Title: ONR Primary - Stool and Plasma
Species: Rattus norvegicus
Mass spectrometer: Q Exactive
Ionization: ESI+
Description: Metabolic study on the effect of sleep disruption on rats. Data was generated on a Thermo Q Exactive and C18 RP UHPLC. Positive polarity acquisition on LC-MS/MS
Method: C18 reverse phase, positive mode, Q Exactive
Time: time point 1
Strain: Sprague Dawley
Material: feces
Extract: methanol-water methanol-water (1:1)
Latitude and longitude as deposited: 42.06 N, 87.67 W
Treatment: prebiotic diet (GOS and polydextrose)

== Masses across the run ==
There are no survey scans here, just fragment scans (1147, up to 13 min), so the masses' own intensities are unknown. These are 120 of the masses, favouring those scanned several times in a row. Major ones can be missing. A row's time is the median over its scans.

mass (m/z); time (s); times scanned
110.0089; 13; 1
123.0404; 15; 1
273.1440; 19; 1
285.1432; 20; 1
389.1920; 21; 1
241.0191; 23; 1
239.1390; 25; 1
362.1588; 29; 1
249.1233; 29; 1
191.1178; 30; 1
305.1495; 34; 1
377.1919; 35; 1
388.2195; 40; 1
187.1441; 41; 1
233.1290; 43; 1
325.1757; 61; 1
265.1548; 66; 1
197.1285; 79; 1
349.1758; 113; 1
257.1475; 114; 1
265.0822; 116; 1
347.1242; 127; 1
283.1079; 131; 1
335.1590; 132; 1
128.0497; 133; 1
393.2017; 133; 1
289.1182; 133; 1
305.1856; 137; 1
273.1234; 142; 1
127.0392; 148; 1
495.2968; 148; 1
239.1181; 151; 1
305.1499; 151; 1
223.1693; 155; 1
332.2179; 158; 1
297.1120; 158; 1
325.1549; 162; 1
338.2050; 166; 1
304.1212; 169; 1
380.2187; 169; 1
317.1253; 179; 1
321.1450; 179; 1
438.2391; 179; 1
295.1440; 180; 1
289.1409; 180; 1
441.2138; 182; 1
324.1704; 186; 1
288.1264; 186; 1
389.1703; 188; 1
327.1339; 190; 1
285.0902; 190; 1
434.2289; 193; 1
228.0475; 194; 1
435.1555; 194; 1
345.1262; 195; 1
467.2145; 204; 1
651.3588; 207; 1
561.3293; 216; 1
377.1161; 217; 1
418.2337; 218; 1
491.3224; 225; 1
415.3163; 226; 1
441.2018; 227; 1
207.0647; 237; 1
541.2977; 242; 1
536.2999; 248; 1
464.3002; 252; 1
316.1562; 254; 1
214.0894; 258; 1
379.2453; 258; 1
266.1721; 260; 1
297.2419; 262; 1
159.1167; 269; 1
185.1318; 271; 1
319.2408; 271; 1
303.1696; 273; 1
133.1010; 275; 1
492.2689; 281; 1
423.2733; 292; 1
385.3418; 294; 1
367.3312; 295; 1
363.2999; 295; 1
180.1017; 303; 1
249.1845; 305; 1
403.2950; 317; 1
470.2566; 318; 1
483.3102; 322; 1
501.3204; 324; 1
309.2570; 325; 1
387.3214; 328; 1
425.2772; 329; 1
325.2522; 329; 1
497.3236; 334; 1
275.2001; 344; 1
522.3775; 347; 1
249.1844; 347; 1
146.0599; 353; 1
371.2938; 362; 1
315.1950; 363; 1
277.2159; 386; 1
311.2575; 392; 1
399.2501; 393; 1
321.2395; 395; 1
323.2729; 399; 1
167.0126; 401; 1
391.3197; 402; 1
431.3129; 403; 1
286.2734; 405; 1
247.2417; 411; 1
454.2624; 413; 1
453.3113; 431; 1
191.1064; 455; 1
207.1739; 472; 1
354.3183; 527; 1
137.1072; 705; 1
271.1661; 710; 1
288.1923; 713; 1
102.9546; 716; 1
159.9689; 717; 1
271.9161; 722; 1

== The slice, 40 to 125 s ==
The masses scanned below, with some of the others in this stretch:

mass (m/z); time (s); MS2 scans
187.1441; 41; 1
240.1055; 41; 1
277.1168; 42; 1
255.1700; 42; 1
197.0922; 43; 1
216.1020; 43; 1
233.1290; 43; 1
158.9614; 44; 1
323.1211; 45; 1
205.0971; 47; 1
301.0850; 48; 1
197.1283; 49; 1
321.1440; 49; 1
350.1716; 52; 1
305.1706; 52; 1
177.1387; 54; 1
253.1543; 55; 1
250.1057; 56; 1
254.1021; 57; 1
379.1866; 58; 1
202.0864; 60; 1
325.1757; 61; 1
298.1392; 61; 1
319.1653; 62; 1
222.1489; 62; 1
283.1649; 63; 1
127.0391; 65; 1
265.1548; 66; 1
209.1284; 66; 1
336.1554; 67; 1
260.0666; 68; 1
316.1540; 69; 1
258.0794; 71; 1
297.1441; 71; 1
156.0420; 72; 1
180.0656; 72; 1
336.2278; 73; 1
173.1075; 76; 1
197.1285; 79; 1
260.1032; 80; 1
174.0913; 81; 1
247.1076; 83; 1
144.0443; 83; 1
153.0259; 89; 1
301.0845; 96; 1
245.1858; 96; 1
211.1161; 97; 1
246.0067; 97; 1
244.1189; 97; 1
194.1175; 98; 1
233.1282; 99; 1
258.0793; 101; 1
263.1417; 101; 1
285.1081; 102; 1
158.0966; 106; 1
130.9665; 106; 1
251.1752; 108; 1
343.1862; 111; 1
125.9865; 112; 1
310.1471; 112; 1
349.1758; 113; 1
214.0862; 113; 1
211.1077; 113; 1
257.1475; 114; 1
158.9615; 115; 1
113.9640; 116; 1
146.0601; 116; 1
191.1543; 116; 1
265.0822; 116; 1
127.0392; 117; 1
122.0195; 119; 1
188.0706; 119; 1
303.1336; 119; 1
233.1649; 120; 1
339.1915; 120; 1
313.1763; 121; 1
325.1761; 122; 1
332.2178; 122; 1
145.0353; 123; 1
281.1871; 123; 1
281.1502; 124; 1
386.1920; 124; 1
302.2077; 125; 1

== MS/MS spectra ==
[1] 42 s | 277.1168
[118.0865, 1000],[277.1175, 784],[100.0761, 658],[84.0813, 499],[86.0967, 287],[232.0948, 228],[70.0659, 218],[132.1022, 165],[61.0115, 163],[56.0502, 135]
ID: Tentative composition C14H17N2O4+. A better scan would help confirm this.
Annotated peaks:
  m/z 277.1175 C14H17N2O4+ (precursor)
  m/z 118.0865 C5H12NO2+
  m/z 100.0761 C5H10NO+
  m/z 86.0967 C5H12N+
  m/z 84.0813 C5H10N+
  m/z 70.0659 C4H8N+
  m/z 56.0502 C3H6N+

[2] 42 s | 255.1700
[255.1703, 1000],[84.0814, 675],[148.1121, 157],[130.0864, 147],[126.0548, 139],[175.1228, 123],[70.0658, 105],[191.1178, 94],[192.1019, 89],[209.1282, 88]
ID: Tentative composition C13H23N2O3+.
Annotated peaks:
  m/z 255.1703 C13H23N2O3+ (precursor)
  m/z 209.1282 C11H17N2O2+ (loss of C2H6O)
  m/z 192.1019 C11H14NO2+
  m/z 191.1178 C11H15N2O+
  m/z 175.1228 C11H15N2+
  m/z 148.1121 C10H14N+
  m/z 130.0864 C6H12NO2+
  m/z 126.0548 C6H8NO2+
  m/z 84.0814 C5H10N+
  m/z 70.0658 C4H8N+
Ranked candidates for C13H22N2O3 [M+H]+:
  2-amino-6-(3-cyclobut-2-en-1-ylpropanoylamino)hexanoic acid, NC(CCCCNC(=O)CCC1C=CC1)C(=O)O: 0.07
  C#CCCCCC(=O)NC(CCCCN)C(=O)O (in silico): 0.04
  none of these: 0.89

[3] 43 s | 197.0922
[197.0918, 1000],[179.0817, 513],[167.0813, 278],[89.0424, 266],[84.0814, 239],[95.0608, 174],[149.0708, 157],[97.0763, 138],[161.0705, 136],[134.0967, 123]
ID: Tentative composition C9H13N2O3+.
Annotated peaks:
  m/z 197.0918 C9H13N2O3+ (precursor)
  m/z 179.0817 C9H11N2O2+ (loss of H2O)
  m/z 167.0813 C8H11N2O2+ (loss of CH2O)
  m/z 161.0705 C9H9N2O+ (loss of 2 H2O)
  m/z 149.0708 C8H9N2O+ (loss of CH4O2)
  m/z 97.0763 C5H9N2+
  m/z 95.0608 C5H7N2+
  m/z 84.0814 C5H10N+

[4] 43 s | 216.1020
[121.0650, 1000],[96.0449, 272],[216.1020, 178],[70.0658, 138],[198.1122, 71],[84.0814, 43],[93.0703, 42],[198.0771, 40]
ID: Tentative composition C13H14NO2+.
Annotated peaks:
  m/z 216.1020 C13H14NO2+ (precursor)
  m/z 121.0650 C8H9O+ (loss of C5H5NO)
  m/z 96.0449 C5H6NO+
  m/z 93.0703 C7H9+
  m/z 84.0814 C5H10N+
  m/z 70.0658 C4H8N+

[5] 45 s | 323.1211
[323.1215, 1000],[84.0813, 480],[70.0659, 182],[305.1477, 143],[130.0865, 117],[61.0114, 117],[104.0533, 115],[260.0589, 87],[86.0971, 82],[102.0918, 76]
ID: Tentative composition C13H20N2NaO6+. This ion alone may not settle the call.
Annotated peaks:
  m/z 323.1215 C13H20N2NaO6+ (precursor)
  m/z 130.0865 C6H12NO2+
  m/z 102.0918 C5H12NO+
  m/z 86.0971 C5H12N+
  m/z 84.0813 C5H10N+
  m/z 70.0659 C4H8N+

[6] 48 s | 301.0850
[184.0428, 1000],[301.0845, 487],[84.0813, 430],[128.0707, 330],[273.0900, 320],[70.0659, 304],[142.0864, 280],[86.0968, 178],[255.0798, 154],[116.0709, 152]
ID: Ion C12H17N2O5S+, likely [M+H]+ of C12H16N2O5S; structure open.
Annotated peaks:
  m/z 301.0845 C12H17N2O5S+ (precursor)
  m/z 273.0900 C11H17N2O4S+ (loss of CO)
  m/z 255.0798 C11H15N2O3S+ (loss of CH2O2)
  m/z 184.0428 C8H10NO2S+
  m/z 142.0864 C7H12NO2+
  m/z 128.0707 C6H10NO2+
  m/z 116.0709 C5H10NO2+
  m/z 86.0968 C5H12N+
  m/z 84.0813 C5H10N+
  m/z 70.0659 C4H8N+

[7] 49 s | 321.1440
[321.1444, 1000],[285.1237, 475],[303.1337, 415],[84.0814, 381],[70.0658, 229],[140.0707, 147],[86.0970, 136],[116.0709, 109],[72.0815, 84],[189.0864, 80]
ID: Ion C16H21N2O5+, likely [M+H]+ of C16H20N2O5; structure open.
Annotated peaks:
  m/z 321.1444 C16H21N2O5+ (precursor)
  m/z 303.1337 C16H19N2O4+ (loss of H2O)
  m/z 285.1237 C16H17N2O3+ (loss of 2 H2O)
  m/z 189.0864 C7H13N2O4+
  m/z 140.0707 C7H10NO2+
  m/z 116.0709 C5H10NO2+
  m/z 86.0970 C5H12N+
  m/z 84.0814 C5H10N+
  m/z 72.0815 C4H10N+
  m/z 70.0658 C4H8N+
Ranked candidates for C16H20N2O5 [M+H]+:
  Cc1ncc(CO)c(Cc2nc(C)c(O)c(CO)c2CO)c1O: 0.33
  CC1=C(O)C(=CO)C(CO)=CN1Cc1cnc(C)c(O)c1CO: 0.13
  Cc1ncc(CO)c(CO)c1Oc1c(C)ncc(CO)c1CO: 0.08
  Cc1ncc(Cc2nc(C)c(O)c(CO)c2CO)c(CO)c1O: 0.04
  Cc1ncc(COCc2c(CO)cnc(C)c2O)c(CO)c1O: 0.03
  none of these: 0.39

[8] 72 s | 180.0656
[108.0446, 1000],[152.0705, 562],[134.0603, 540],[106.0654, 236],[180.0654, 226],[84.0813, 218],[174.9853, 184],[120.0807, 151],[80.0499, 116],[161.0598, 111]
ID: Ion formula C9H10NO3+; adduct and structure open.
Annotated peaks:
  m/z 180.0654 C9H10NO3+ (precursor)
  m/z 152.0705 C8H10NO2+ (loss of CO)
  m/z 134.0603 C8H8NO+ (loss of CH2O2)
  m/z 108.0446 C6H6NO+ (loss of C3H4O2)
  m/z 106.0654 C7H8N+ (loss of C2H2O3)
  m/z 80.0499 C5H6N+

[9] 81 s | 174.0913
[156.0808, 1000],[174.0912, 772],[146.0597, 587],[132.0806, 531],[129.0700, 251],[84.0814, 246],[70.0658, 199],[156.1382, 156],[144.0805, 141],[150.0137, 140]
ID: Ion formula C11H12NO+; adduct and structure open.
Annotated peaks:
  m/z 174.0912 C11H12NO+ (precursor)
  m/z 156.0808 C11H10N+ (loss of H2O)
  m/z 146.0597 C9H8NO+ (loss of C2H4)
  m/z 144.0805 C10H10N+ (loss of CH2O)
  m/z 132.0806 C9H10N+ (loss of C2H2O)
  m/z 129.0700 C10H9+ (loss of CH3NO)
  m/z 70.0658 C4H8N+

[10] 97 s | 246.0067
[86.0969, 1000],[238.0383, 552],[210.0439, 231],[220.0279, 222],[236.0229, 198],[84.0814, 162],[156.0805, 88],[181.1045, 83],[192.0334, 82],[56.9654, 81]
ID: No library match. Formula: undetermined.

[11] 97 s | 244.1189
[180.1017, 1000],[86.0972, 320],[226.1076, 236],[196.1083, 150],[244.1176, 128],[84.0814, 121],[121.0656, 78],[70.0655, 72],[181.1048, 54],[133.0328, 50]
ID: Ion C11H18NO5+, likely [M+H]+ of C11H17NO5; structure open.
Annotated peaks:
  m/z 244.1176 C11H18NO5+ (precursor)
  m/z 226.1076 C11H16NO4+ (loss of H2O)
  m/z 180.1017 C10H14NO2+ (loss of CH2O2 + H2O)
  m/z 121.0656 C8H9O+
  m/z 86.0972 C5H12N+
  m/z 84.0814 C5H10N+
  m/z 70.0655 C4H8N+

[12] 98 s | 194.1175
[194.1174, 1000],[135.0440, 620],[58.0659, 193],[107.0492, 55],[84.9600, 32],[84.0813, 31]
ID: [M]+ of C11H16NO2; best candidate, uncertain: (4-carboxyphenyl)methyl-trimethylazanium, C[N+](C)(C)Cc1ccc(C(=O)O)cc1.
Annotated peaks:
  m/z 194.1174 C11H16NO2+ (precursor)
  m/z 135.0440 C8H7O2+ (loss of C3H9N)
  m/z 107.0492 C7H7O+ (loss of C4H9NO)
  m/z 84.0813 C5H10N+
  m/z 58.0659 C3H8N+
Ranked candidates for C11H16NO2 [M]+:
  (4-carboxyphenyl)methyl-trimethylazanium, C[N+](C)(C)Cc1ccc(C(=O)O)cc1: 0.58
  (3-carboxyphenyl)methyl-trimethylazanium, C[N+](C)(C)Cc1cccc(C(=O)O)c1: 0.06
  none of these: 0.36

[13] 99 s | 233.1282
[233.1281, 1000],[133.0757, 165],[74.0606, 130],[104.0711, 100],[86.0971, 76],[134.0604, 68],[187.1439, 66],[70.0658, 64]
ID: Best formula C13H16N2O2 as [M+H]+; not identified further.
Annotated peaks:
  m/z 233.1281 C13H17N2O2+ (precursor)
  m/z 134.0604 C8H8NO+ (loss of C5H9NO)
  m/z 133.0757 C8H9N2+
  m/z 104.0711 C4H10NO2+
  m/z 86.0971 C5H12N+
  m/z 74.0606 C3H8NO+
  m/z 70.0658 C4H8N+

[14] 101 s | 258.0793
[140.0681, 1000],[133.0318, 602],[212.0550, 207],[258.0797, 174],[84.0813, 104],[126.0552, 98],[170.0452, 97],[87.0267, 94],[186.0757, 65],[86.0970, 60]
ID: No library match. Formula: undetermined. By mass alone: 170.0452 C7H8NO4+, 126.0552 C6H8NO2+, 86.0970 C5H12N+, 84.0813 C5H10N+.

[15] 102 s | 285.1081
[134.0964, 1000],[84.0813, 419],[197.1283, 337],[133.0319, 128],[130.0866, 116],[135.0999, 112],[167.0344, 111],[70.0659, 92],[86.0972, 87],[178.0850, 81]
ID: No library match. Tentative formulas, best first: C12H17N2O6+, score 0.72. If right, neutral C12H16N2O6, [M+H]+. If C12H17N2O6+: assigned product ions: 197.1283 C10H17N2O2+, 167.0344 C8H7O4+, 134.0964 C9H12N+, 130.0866 C6H12NO2+, 86.0972 C5H12N+, 84.0813 C5H10N+, 70.0659 C4H8N+.

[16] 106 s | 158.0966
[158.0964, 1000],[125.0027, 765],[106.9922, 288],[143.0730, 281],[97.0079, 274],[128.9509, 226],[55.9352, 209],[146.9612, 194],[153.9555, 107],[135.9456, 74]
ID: Ion formula C11H12N+; adduct and structure open. May be an in-source fragment. Some main peaks are unassigned, so the spectrum may be mixed.

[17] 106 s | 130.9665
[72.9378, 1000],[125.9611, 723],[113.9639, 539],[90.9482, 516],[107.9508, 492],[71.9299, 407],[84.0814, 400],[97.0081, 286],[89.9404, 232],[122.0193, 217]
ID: Reads as inorganic or metal-containing ion.

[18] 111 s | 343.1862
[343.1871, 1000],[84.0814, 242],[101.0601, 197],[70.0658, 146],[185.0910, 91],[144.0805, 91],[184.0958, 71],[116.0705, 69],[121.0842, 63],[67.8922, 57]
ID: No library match. Formula: undetermined. By mass alone: 116.0705 C5H10NO2+, 101.0601 C5H9O2+, 84.0814 C5H10N+, 70.0658 C4H8N+. Possible markers: 84.0814 (lysine or pipecolate immonium), 70.0658 (proline immonium).

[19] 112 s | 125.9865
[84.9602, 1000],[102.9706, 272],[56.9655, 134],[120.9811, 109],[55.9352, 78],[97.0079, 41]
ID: Reads as calcium adduct ion (CaC3H4NO2+).

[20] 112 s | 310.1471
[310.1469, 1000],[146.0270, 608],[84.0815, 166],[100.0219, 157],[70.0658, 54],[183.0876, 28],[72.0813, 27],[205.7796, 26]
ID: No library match. Tentative formulas, best first: C16H24NO3S+, score 0.89. If right, neutral C16H23NO3S, [M+H]+. If C16H24NO3S+: peaks explained: 146.0270 C5H8NO2S+, 100.0219 C4H6NS+, 84.0815 C5H10N+, 72.0813 C4H10N+, 70.0658 C4H8N+.

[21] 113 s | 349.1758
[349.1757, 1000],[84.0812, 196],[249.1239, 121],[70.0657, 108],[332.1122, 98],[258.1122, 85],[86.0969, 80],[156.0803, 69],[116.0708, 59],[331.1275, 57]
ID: Tentative composition C18H25N2O5+. A better scan would help confirm this.
Annotated peaks:
  m/z 349.1757 C18H25N2O5+ (precursor)
  m/z 258.1122 C15H16NO3+ (loss of C3H9NO2)
  m/z 249.1239 C13H17N2O3+
  m/z 156.0803 C11H10N+
  m/z 116.0708 C5H10NO2+
  m/z 86.0969 C5H12N+
  m/z 84.0812 C5H10N+
  m/z 70.0657 C4H8N+

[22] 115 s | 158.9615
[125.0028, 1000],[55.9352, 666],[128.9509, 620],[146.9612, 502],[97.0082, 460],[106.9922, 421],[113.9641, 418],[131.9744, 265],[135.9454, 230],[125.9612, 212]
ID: Reads as salt cluster ion.

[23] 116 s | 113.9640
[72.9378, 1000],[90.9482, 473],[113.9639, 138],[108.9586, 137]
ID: Reads as iron adduct ion (FeC2H4NO+).

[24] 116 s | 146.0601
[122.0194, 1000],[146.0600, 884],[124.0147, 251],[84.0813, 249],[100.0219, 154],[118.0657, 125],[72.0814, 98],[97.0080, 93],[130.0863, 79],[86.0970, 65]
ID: Ion formula C9H8NO+; adduct and structure open. May be an in-source fragment. Some main peaks are unassigned, so the spectrum may be mixed.

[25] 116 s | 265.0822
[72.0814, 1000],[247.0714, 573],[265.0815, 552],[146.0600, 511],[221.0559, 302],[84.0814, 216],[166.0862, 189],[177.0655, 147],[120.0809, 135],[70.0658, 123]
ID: C12H13N2O5+ fits the precursor's mass; [M+H]+ of C12H12N2O5. Structure not assigned.
Annotated peaks:
  m/z 265.0815 C12H13N2O5+ (precursor)
  m/z 247.0714 C12H11N2O4+ (loss of H2O)
  m/z 221.0559 C10H9N2O4+ (loss of C2H4O)
  m/z 177.0655 C9H9N2O2+ (loss of C3H4O3)
  m/z 166.0862 C9H12NO2+ (loss of C3HNO3)
  m/z 146.0600 C9H8NO+
  m/z 120.0809 C8H10N+
  m/z 70.0658 C4H8N+

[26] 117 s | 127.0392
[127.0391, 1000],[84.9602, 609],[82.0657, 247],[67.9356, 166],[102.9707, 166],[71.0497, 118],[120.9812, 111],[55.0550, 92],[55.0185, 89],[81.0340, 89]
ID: Ion formula C6H7O3+; adduct and structure open. A better scan would help confirm this. Some main peaks are unassigned, so the spectrum may be mixed.

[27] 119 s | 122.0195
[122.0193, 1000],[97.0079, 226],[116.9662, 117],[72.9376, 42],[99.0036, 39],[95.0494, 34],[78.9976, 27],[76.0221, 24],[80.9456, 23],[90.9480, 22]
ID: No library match. Formula: undetermined.

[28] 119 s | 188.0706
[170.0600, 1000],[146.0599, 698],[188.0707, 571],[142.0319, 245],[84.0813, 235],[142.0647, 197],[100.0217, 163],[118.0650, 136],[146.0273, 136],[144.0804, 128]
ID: Ion formula C11H10NO2+; adduct and structure open.
Annotated peaks:
  m/z 188.0707 C11H10NO2+ (precursor)
  m/z 170.0600 C11H8NO+ (loss of H2O)
  m/z 146.0599 C9H8NO+ (loss of C2H2O)
  m/z 144.0804 C10H10N+ (loss of CO2)
  m/z 142.0647 C10H8N+ (loss of CH2O2)
  m/z 118.0650 C8H8N+ (loss of C3H2O2)

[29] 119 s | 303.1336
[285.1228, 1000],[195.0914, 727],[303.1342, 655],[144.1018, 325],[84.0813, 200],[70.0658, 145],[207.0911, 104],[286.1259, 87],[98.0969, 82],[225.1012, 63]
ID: [M+H]+ of C16H18N2O4; best candidate, uncertain: Aspergillspin B, OCC(O)C(O)CC(O)c1nccc2c1[nH]c1ccccc12.
Annotated peaks:
  m/z 303.1342 C16H19N2O4+ (precursor)
  m/z 285.1228 C16H17N2O3+ (loss of H2O)
  m/z 207.0911 C14H11N2+
  m/z 195.0914 C13H11N2+
  m/z 144.1018 C7H14NO2+
  m/z 98.0969 C6H12N+
  m/z 84.0813 C5H10N+
  m/z 70.0658 C4H8N+
Ranked candidates for C16H18N2O4 [M+H]+:
  Aspergillspin B, OCC(O)C(O)CC(O)c1nccc2c1[nH]c1ccccc12: 0.54
  none of these: 0.46

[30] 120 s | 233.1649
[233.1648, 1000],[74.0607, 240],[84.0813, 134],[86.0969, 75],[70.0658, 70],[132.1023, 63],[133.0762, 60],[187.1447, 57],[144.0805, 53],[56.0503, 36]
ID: Ion C14H21N2O+, likely [M+H]+ of C14H20N2O; structure open. A better scan would help confirm this.
Annotated peaks:
  m/z 233.1648 C14H21N2O+ (precursor)
  m/z 144.0805 C10H10N+ (loss of C4H11NO)
  m/z 133.0762 C8H9N2+
  m/z 86.0969 C5H12N+
  m/z 84.0813 C5H10N+
  m/z 74.0607 C3H8NO+
  m/z 70.0658 C4H8N+
  m/z 56.0503 C3H6N+
Ranked candidates for C14H20N2O [M+H]+:
  Cc1cccc(C)c1NC(=O)C1CCCCN1: 0.08
  Pyrrocaine, Cc1cccc(C)c1NC(=O)CN1CCCC1: 0.03
  none of these: 0.89

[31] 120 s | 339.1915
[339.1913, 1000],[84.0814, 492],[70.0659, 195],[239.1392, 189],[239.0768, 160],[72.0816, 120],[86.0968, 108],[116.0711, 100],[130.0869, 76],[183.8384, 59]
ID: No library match. Formula: undetermined. By mass alone: 130.0869 C6H12NO2+, 116.0711 C5H10NO2+, 86.0968 C5H12N+, 84.0814 C5H10N+. Possible markers: 86.0968 (leucine or isoleucine immonium), 84.0814 (lysine or pipecolate immonium).

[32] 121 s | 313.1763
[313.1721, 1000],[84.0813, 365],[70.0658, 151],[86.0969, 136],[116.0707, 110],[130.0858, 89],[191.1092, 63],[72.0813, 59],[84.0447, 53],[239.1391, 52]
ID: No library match. Tentative formulas, best first: C15H25N2O5+, score 0.24. By mass alone: 116.0707 C5H10NO2+, 86.0969 C5H12N+, 84.0813 C5H10N+, 84.0447 C4H6NO+, 72.0813 C4H10N+, 70.0658 C4H8N+. Possible markers: 86.0969 (leucine or isoleucine immonium), 84.0813 (lysine or pipecolate immonium), 70.0658 (proline immonium).

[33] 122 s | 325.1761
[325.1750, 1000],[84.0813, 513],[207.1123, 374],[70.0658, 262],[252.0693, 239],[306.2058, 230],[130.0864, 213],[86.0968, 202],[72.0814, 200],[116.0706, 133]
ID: Tentative composition C16H25N2O5+. This spectrum alone may not be enough to confirm it.
Annotated peaks:
  m/z 325.1750 C16H25N2O5+ (precursor)
  m/z 207.1123 C11H15N2O2+
  m/z 130.0864 C6H12NO2+
  m/z 116.0706 C5H10NO2+
  m/z 86.0968 C5H12N+
  m/z 84.0813 C5H10N+
  m/z 72.0814 C4H10N+
  m/z 70.0658 C4H8N+

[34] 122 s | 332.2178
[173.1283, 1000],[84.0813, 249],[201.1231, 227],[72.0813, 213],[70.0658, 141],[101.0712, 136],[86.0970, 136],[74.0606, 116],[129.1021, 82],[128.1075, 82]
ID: Ion C15H30N3O5+, likely [M+H]+ of C15H29N3O5; structure open.
Annotated peaks:
  m/z 201.1231 C9H17N2O3+
  m/z 173.1283 C8H17N2O2+
  m/z 129.1021 C6H13N2O+
  m/z 128.1075 C7H14NO+
  m/z 101.0712 C4H9N2O+
  m/z 86.0970 C5H12N+
  m/z 84.0813 C5H10N+
  m/z 74.0606 C3H8NO+
  m/z 72.0813 C4H10N+
  m/z 70.0658 C4H8N+
Ranked candidates for C15H29N3O5 [M+H]+:
  Thr-Val-Leu, CC(C)CC(NC(=O)C(NC(=O)C(N)C(C)O)C(C)C)C(=O)O: 0.20
  Thr-Val-Ile, CCC(C)C(NC(=O)C(NC(=O)C(N)C(C)O)C(C)C)C(=O)O: 0.14
  none of these: 0.66

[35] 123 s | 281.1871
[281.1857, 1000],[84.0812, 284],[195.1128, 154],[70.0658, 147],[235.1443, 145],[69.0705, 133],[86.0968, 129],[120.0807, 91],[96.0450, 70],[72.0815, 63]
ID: Tentative composition C15H25N2O3+.
Annotated peaks:
  m/z 281.1857 C15H25N2O3+ (precursor)
  m/z 235.1443 C13H19N2O2+ (loss of C2H6O)
  m/z 195.1128 C10H15N2O2+ (loss of C5H10O)
  m/z 120.0807 C8H10N+
  m/z 96.0450 C5H6NO+
  m/z 86.0968 C5H12N+
  m/z 84.0812 C5H10N+
  m/z 72.0815 C4H10N+
  m/z 70.0658 C4H8N+
  m/z 69.0705 C5H9+

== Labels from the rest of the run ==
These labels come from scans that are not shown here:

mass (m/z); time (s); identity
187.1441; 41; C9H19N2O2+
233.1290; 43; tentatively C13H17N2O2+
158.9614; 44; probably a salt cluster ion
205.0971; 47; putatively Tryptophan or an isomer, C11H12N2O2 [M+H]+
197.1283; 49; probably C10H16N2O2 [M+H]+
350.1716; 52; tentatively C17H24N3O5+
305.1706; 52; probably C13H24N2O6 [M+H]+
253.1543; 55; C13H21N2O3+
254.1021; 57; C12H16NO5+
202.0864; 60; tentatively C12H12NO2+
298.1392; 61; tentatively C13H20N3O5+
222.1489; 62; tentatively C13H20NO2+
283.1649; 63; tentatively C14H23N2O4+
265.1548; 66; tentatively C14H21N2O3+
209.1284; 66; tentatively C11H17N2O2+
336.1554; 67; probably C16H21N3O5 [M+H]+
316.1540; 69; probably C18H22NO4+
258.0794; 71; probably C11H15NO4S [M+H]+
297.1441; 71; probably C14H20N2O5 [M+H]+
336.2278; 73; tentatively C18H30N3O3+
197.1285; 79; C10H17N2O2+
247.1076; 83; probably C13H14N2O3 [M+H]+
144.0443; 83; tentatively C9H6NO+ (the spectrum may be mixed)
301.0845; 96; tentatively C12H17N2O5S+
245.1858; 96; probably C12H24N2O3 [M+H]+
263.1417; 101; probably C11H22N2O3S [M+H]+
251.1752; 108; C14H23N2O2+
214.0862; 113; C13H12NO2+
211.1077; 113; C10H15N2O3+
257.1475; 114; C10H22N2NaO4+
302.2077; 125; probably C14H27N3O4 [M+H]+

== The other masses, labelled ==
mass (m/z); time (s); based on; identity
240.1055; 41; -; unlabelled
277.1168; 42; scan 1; tentatively C14H17N2O4+
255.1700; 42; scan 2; tentatively C13H23N2O3+
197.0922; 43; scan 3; tentatively C9H13N2O3+
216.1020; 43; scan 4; tentatively C13H14NO2+
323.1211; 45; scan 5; tentatively C13H20N2NaO6+
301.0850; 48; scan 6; probably C12H16N2O5S [M+H]+
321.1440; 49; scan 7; probably C16H20N2O5 [M+H]+
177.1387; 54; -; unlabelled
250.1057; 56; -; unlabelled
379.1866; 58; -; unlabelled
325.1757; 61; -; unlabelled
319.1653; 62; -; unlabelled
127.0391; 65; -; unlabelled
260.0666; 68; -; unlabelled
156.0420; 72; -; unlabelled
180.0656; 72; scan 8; C9H10NO3+
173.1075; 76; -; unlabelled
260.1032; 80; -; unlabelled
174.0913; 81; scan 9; C11H12NO+
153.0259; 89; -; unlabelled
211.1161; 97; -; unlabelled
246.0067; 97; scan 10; unlabelled
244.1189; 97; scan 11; probably C11H17NO5 [M+H]+
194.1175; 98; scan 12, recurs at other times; tentatively (4-carboxyphenyl)methyl-trimethylazanium, C11H16NO2 [M]+, usually a lab contaminant (perhaps background, or a peak's tail)
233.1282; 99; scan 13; probably C13H16N2O2 [M+H]+
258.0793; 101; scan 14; unlabelled
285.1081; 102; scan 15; unlabelled
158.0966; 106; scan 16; probably C11H12N+ (the spectrum may be mixed)
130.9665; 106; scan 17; probably an inorganic or metal-containing ion
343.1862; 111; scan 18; unlabelled
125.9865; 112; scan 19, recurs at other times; probably a calcium adduct ion (perhaps background, or a peak's tail)
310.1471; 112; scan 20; unlabelled
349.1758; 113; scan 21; tentatively C18H25N2O5+
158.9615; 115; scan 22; probably a salt cluster ion
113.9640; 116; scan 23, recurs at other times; probably an iron adduct ion (perhaps background, or a peak's tail)
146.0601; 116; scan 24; probably C9H8NO+ (the spectrum may be mixed)
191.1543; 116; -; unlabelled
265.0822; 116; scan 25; probably C12H12N2O5 [M+H]+
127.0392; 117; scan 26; probably C6H7O3+ (the spectrum may be mixed)
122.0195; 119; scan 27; unlabelled
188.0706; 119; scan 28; C11H10NO2+
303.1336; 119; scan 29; tentatively Aspergillspin B, C16H18N2O4 [M+H]+
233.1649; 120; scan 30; probably C14H20N2O [M+H]+
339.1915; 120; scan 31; unlabelled
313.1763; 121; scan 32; unlabelled
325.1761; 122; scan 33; tentatively C16H25N2O5+
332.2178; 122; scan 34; probably C15H29N3O5 [M+H]+
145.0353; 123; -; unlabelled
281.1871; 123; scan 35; tentatively C15H25N2O3+
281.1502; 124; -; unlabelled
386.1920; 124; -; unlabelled